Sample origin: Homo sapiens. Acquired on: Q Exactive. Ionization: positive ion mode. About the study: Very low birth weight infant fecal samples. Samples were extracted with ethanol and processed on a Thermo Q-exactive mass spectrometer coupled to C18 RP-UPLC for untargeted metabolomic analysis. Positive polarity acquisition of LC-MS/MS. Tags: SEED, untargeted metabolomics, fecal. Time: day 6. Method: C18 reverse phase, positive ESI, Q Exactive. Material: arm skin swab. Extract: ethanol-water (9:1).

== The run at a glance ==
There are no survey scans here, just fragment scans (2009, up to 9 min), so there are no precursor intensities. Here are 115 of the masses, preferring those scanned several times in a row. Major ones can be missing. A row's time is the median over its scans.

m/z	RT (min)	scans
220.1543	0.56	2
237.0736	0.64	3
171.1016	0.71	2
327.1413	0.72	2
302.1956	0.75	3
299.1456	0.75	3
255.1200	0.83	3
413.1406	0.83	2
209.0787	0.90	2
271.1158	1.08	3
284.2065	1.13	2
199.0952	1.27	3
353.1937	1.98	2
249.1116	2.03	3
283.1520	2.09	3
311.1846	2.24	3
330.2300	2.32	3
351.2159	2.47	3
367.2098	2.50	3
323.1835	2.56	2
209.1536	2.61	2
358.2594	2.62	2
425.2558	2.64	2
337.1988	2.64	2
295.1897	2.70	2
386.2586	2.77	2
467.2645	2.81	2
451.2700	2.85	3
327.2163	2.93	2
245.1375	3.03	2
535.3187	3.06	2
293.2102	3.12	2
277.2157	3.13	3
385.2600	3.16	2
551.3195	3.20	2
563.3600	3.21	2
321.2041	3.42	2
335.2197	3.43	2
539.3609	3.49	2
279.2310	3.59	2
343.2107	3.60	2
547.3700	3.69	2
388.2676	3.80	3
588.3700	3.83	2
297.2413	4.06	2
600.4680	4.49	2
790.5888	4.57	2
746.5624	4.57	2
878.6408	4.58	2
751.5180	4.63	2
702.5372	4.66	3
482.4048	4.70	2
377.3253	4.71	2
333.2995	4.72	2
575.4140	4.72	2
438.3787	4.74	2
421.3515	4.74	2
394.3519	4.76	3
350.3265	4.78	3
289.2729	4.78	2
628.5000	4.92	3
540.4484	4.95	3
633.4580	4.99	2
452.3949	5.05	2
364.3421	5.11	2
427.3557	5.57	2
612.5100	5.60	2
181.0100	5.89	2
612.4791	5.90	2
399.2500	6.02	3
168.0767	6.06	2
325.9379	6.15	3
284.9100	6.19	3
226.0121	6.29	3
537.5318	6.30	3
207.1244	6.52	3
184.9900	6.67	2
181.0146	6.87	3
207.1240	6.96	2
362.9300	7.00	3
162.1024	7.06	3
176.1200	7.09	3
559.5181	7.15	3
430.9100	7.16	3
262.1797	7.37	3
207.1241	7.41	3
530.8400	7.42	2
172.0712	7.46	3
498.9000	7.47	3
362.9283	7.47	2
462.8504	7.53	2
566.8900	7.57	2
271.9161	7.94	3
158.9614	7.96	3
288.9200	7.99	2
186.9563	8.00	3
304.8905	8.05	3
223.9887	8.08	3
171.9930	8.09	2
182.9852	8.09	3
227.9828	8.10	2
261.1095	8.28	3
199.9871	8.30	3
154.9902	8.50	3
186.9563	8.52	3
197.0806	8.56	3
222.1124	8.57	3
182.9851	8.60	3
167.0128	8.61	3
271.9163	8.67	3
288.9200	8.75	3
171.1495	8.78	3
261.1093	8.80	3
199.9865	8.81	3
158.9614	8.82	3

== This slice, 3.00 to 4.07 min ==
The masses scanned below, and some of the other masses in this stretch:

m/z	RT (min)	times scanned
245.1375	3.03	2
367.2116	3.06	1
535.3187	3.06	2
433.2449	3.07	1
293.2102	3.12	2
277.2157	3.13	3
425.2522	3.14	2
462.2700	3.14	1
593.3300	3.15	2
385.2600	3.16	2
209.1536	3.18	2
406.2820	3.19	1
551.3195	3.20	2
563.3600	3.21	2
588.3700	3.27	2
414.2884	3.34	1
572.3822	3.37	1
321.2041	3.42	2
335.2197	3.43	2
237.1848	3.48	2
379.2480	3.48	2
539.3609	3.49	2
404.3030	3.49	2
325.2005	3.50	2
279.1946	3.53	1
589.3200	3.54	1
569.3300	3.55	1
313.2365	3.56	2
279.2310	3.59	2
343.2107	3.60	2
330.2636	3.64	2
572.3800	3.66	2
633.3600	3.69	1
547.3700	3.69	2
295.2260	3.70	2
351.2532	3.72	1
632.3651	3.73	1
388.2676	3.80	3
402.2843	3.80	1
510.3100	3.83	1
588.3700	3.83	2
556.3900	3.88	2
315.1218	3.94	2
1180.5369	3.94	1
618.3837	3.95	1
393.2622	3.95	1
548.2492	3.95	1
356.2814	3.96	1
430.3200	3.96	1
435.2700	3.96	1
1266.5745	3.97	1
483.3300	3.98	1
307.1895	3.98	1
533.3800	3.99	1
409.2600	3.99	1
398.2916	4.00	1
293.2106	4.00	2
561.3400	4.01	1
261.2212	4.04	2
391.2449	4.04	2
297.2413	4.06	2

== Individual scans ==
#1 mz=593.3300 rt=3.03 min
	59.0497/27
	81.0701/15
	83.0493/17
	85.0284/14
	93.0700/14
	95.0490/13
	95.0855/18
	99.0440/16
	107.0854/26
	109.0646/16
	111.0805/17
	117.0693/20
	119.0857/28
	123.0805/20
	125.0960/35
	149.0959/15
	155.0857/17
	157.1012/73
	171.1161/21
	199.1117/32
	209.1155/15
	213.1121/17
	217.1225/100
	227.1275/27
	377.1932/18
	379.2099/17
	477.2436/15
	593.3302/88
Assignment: Low-mass fragments fit 171.1161 C13H15+, 157.1012 C12H13+, 119.0857 C9H11+, 107.0854 C8H11+, 59.0497 C3H7O+. Candidate ion formulas, none certain: C32H49O10+, score 0.26.

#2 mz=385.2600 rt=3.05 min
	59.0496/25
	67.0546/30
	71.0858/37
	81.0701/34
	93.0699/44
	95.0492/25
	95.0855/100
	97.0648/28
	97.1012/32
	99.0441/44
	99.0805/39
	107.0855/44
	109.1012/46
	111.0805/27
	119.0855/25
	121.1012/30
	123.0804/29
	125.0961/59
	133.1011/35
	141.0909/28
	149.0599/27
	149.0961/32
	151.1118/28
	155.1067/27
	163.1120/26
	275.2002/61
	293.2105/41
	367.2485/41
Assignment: Precursor loses H2O to 367.2485. Fragment formulas: 275.2002 C18H27O2+, 95.0855 C7H11+. Best ion formula, uncertain: C21H37O6+.

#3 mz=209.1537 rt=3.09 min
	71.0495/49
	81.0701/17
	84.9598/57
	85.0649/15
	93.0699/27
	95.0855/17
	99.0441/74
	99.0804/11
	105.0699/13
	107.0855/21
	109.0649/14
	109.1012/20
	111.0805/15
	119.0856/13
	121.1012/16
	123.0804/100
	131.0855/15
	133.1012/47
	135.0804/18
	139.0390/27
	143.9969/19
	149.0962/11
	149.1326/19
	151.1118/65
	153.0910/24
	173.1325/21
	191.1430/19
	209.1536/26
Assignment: Precursor loses H2O to 191.1430, 2 H2O to 173.1325, C4H8 to 153.0910, C2H4O2 to 149.1326. C13H21O2+; most likely C13H20O2 as [M+H]+. No structure assigned.
Structure candidates for C13H20O2 [M+H]+, most likely first: CC(=O)C=CC12OC1(C)CCCC2(C)C 0.11 | 3,5,5-trimethyl-4-(3-oxobutyl)cyclohex-2-en-1-one, CC(=O)CCC1C(C)=CC(=O)CC1(C)C 0.09 | none of these 0.80

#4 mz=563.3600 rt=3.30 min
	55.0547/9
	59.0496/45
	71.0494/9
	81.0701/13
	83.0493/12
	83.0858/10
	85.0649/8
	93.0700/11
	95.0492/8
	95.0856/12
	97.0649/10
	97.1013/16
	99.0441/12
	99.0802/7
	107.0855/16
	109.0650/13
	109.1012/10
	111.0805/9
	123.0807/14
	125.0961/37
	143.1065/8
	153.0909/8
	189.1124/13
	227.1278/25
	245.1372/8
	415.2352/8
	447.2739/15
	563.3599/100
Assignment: Low-mass fragments fit 109.0650 C7H9O+, 107.0855 C8H11+, 97.1013 C7H13+, 81.0701 C6H9+, 59.0496 C3H7O+. Candidate ion formulas, none certain: C32H51O8+, score 0.25.

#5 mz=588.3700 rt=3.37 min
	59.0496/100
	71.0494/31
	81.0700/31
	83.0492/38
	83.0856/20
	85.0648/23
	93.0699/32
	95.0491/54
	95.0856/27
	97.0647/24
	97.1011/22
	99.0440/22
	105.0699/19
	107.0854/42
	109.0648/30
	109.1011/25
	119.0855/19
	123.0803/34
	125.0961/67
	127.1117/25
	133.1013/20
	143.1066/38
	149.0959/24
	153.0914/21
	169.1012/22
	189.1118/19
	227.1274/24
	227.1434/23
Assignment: C30H54NO10+; most likely C30H50O10 as [M+NH4]+. No structure assigned. This scan alone may not settle the call.

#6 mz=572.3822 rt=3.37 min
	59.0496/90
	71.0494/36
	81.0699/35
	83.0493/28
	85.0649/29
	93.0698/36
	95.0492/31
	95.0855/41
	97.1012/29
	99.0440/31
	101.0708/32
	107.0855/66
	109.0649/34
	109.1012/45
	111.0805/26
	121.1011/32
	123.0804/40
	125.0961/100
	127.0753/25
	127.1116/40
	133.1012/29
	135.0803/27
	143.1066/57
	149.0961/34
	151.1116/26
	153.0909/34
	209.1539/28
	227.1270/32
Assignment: Low-mass fragments fit 109.1012 C8H13+, 107.0855 C8H11+, 95.0855 C7H11+, 71.0494 C4H7O+, 59.0496 C3H7O+.

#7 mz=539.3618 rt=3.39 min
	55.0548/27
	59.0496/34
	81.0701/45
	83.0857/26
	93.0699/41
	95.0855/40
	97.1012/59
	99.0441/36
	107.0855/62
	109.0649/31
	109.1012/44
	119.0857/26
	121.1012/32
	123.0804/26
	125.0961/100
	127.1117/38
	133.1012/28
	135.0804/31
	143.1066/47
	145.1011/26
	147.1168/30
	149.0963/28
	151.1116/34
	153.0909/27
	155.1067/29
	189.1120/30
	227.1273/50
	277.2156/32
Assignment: Fragments: 227.1273 C12H19O4+, 143.1066 C8H15O2+, 107.0855 C8H11+, 97.1012 C7H13+. Best ion formula, uncertain: C30H51O8+.

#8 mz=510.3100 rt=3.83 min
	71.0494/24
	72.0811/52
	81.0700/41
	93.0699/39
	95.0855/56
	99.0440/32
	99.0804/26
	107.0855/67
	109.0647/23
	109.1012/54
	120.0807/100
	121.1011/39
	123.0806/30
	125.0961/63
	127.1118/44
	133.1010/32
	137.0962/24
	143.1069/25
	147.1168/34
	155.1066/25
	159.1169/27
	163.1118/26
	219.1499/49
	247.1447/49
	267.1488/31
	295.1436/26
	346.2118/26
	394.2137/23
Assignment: Low-mass fragments fit 120.0807 C8H10N+, 109.1012 C8H13+, 107.0855 C8H11+, 95.0855 C7H11+, 72.0811 C4H10N+. Possible markers: 120.0807 (phenylalanine immonium).

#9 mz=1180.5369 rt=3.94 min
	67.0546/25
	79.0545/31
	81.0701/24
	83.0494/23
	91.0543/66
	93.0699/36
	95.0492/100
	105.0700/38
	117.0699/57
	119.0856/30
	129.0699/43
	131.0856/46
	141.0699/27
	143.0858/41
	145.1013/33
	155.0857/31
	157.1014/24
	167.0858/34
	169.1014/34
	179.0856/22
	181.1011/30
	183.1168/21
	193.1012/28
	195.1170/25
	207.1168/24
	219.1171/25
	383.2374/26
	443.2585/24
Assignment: Low-mass fragments fit 143.0858 C11H11+, 131.0856 C10H11+, 129.0699 C10H9+, 117.0699 C9H9+, 91.0543 C7H7+. Possible markers: 91.0543 (benzyl or tropylium).

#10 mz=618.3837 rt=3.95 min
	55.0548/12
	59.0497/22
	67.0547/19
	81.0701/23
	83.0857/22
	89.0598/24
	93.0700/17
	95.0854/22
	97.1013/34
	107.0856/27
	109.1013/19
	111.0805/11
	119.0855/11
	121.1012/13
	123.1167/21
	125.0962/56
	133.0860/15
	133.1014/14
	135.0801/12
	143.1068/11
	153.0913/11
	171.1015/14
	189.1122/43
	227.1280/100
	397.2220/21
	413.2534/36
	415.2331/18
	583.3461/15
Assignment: Precursor loses H2O + NH3 to 583.3461. Fragments: 413.2534 C22H37O7+, 227.1280 C12H19O4+, 189.1122 C9H17O4+, 107.0856 C8H11+, 97.1013 C7H13+, 89.0598 C4H9O2+. Best ion formula, uncertain: C31H56NO11+.

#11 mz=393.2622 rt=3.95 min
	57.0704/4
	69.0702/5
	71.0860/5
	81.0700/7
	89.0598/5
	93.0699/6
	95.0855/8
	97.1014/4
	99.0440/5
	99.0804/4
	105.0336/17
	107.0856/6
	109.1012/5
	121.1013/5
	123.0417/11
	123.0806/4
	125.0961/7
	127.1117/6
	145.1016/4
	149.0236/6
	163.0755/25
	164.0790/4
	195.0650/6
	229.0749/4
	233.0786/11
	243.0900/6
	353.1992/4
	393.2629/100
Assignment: Best ion formula, uncertain: C23H37O5+. This scan alone may not settle the call.

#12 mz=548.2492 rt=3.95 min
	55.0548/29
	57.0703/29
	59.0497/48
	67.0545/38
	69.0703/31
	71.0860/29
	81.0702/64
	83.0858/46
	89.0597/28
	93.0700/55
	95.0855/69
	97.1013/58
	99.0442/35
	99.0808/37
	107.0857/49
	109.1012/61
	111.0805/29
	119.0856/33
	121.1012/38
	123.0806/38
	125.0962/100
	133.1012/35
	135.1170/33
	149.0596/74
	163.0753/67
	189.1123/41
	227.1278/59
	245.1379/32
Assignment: Candidate ion formulas, none certain: C28H38NO10+, score 0.62. The first would be C28H34O10 as [M+NH4]+. Assuming C28H38NO10+: fragment formulas: 163.0753 C10H11O2+, 149.0596 C9H9O2+, 95.0855 C7H11+, 81.0702 C6H9+.

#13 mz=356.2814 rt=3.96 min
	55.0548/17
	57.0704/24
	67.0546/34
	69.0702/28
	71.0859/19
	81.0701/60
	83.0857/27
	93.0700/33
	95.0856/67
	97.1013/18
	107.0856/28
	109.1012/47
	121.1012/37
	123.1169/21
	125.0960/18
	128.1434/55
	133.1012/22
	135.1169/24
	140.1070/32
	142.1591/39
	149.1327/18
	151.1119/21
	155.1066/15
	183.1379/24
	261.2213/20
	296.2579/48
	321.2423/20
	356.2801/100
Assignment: Assigned product ions: 296.2579 C18H34NO2+, 128.1434 C8H18N+, 95.0856 C7H11+, 81.0701 C6H9+. Best ion formula, uncertain: C20H38NO4+.

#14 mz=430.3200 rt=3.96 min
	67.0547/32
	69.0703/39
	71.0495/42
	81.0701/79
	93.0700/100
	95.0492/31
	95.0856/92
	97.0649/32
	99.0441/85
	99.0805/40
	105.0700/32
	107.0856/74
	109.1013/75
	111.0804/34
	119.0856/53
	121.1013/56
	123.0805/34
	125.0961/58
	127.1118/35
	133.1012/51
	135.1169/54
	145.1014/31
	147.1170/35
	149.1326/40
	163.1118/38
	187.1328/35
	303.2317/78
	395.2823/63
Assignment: Precursor loses H2O + NH3 to 395.2823. Low-mass fragments fit 109.1013 C8H13+, 107.0856 C8H11+, 95.0856 C7H11+, 93.0700 C7H9+, 81.0701 C6H9+.

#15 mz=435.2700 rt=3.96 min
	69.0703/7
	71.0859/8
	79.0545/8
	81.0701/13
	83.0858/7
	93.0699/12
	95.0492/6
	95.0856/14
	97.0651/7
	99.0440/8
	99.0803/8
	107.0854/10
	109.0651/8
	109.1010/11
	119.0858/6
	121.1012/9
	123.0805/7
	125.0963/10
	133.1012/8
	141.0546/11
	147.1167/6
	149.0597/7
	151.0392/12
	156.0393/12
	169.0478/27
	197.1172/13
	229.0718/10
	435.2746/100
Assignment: Best ion formula, uncertain: C23H40NaO6+. Another ion of the same compound would help confirm this.

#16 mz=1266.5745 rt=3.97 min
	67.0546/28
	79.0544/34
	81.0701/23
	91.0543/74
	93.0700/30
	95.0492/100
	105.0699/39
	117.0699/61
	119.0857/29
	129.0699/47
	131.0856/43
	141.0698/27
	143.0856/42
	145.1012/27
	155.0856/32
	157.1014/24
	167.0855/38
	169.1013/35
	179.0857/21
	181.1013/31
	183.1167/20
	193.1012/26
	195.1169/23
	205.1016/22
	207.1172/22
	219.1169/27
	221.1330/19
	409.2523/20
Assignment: Low-mass fragments fit 131.0856 C10H11+, 129.0699 C10H9+, 117.0699 C9H9+, 95.0492 C6H7O+, 91.0543 C7H7+. Possible markers: 91.0543 (benzyl or tropylium).

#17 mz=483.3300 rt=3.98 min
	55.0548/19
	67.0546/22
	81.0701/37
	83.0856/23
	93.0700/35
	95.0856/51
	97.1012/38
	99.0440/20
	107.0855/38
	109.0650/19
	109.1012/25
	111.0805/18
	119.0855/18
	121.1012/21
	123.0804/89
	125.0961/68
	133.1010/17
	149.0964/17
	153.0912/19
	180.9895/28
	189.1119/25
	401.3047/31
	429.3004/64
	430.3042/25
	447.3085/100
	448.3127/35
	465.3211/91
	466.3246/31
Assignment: Precursor loses H2O to 465.3211, 2 H2O to 447.3085, 3 H2O to 429.3004. Best ion formula, uncertain: C27H47O7+. This scan alone may not settle the call.

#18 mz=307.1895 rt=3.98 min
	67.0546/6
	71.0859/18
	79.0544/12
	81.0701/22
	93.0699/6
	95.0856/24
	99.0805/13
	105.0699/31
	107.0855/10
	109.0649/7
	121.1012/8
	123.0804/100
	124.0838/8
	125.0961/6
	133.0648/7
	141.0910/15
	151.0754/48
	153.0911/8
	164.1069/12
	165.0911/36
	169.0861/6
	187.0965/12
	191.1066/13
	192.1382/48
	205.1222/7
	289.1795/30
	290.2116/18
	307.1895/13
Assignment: Precursor loses H2O to 289.1795. Ion formula C18H27O4+; adduct and structure open. This scan alone may not settle the call.

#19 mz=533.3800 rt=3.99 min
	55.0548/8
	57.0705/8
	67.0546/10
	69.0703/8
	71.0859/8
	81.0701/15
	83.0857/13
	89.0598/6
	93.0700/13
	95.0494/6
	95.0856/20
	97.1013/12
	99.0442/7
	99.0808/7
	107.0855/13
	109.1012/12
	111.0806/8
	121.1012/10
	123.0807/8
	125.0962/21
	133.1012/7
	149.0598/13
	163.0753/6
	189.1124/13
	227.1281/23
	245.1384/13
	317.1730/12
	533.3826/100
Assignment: Low-mass fragments fit 107.0855 C8H11+, 95.0856 C7H11+, 93.0700 C7H9+, 83.0857 C6H11+, 81.0701 C6H9+. Candidate ion formulas, none certain: C27H53N2O8+, score 0.22.

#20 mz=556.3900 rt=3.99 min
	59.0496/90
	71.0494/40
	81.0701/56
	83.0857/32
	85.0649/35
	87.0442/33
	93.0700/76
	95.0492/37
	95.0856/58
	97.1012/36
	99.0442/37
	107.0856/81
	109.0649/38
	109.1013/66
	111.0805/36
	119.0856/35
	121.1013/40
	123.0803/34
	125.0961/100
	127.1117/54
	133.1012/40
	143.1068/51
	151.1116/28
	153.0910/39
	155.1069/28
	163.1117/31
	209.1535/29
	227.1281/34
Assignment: Low-mass fragments fit 109.1013 C8H13+, 107.0856 C8H11+, 95.0856 C7H11+, 93.0700 C7H9+, 59.0496 C3H7O+. Candidate ion formulas, none certain: C36H50N3O2+, score 0.10.

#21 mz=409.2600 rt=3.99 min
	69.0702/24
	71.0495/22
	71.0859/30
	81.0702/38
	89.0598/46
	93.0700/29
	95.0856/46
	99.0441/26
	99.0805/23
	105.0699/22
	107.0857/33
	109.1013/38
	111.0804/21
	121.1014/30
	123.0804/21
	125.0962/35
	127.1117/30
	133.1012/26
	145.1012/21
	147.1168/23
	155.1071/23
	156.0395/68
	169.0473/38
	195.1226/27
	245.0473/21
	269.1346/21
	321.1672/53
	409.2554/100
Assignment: Low-mass fragments fit 109.1013 C8H13+, 107.0857 C8H11+, 95.0856 C7H11+, 89.0598 C4H9O2+, 81.0702 C6H9+. Possible markers: 89.0598 (polyethylene glycol unit).

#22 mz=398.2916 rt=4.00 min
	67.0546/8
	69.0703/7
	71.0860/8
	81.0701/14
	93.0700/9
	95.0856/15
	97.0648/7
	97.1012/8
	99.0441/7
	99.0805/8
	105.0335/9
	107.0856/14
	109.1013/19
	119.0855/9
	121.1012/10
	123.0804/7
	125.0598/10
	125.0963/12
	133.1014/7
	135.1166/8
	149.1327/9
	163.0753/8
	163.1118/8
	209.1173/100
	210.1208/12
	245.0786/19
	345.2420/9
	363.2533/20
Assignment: Precursor loses H2O + NH3 to 363.2533. Low-mass fragments fit 109.1013 C8H13+, 107.0856 C8H11+, 95.0856 C7H11+, 93.0700 C7H9+, 81.0701 C6H9+. Candidate ion formulas, none certain: C22H40NO5+, score 0.30.

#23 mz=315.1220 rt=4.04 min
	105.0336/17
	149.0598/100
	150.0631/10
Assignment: Fragments: 149.0598 C9H9O2+, 105.0336 C7H5O+. Likely Diethylene glycol dibenzoate, O=C(OCCOCCOC(=O)c1ccccc1)c1ccccc1 (C18H18O5, [M+H]+).
Structure candidates for C18H18O5 [M+H]+, most likely first: Diethylene glycol dibenzoate, O=C(OCCOCCOC(=O)c1ccccc1)c1ccccc1 0.84 | none of these 0.16

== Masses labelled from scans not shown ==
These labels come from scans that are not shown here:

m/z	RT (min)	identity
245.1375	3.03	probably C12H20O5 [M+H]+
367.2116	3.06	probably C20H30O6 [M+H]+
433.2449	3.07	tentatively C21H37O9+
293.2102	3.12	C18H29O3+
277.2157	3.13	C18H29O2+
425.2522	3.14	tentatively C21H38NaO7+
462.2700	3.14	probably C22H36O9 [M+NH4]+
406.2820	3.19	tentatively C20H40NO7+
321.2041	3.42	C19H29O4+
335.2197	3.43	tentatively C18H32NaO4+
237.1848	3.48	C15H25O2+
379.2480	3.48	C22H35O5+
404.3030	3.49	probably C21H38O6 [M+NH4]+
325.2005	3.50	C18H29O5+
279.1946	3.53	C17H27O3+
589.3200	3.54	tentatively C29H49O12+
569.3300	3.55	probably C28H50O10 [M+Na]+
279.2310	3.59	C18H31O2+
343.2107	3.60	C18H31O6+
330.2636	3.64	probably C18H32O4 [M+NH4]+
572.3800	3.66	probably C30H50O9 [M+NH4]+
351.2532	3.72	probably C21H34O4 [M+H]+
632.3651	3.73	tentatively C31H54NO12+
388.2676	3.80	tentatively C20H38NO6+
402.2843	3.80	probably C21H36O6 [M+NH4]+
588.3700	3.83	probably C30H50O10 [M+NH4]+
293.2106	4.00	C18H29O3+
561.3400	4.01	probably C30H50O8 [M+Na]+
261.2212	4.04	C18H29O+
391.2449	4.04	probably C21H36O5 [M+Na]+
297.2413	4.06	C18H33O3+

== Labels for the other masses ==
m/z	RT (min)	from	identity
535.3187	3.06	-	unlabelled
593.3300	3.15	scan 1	unlabelled
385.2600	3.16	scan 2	tentatively C21H37O6+
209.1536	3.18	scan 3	probably C13H20O2 [M+H]+
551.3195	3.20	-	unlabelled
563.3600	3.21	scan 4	unlabelled
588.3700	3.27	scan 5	probably C30H50O10 [M+NH4]+
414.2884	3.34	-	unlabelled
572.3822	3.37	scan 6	unlabelled
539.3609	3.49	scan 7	tentatively C30H51O8+
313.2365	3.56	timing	probably [M+H]+ of the molecule that gives 330.2636 (C18H32O4)
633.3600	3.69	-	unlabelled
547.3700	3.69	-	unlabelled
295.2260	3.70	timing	probably [M+H-H2O]+ of the molecule that gives 330.2636 (C18H32O4)
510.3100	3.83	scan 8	unlabelled
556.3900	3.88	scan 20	unlabelled
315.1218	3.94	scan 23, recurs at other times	likely Diethylene glycol dibenzoate, C18H18O5 [M+H]+, usually a lab contaminant (perhaps background, or a peak's tail)
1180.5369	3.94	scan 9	unlabelled
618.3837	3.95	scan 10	tentatively C31H56NO11+
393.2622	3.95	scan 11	tentatively C23H37O5+
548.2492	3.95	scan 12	unlabelled
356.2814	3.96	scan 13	tentatively C20H38NO4+
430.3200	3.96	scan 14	unlabelled
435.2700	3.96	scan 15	tentatively C23H40NaO6+
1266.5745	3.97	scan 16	unlabelled
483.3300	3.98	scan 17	tentatively C27H47O7+
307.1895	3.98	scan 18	probably C18H27O4+
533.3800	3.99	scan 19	unlabelled
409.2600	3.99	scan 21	unlabelled
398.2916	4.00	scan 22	unlabelled

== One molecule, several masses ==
- At 3.64 min, 3 masses probably come from one molecule, C18H32O4: 330.2636 [M+NH4]+, 313.2365 [M+H]+ and 295.2260 [M+H-H2O]+.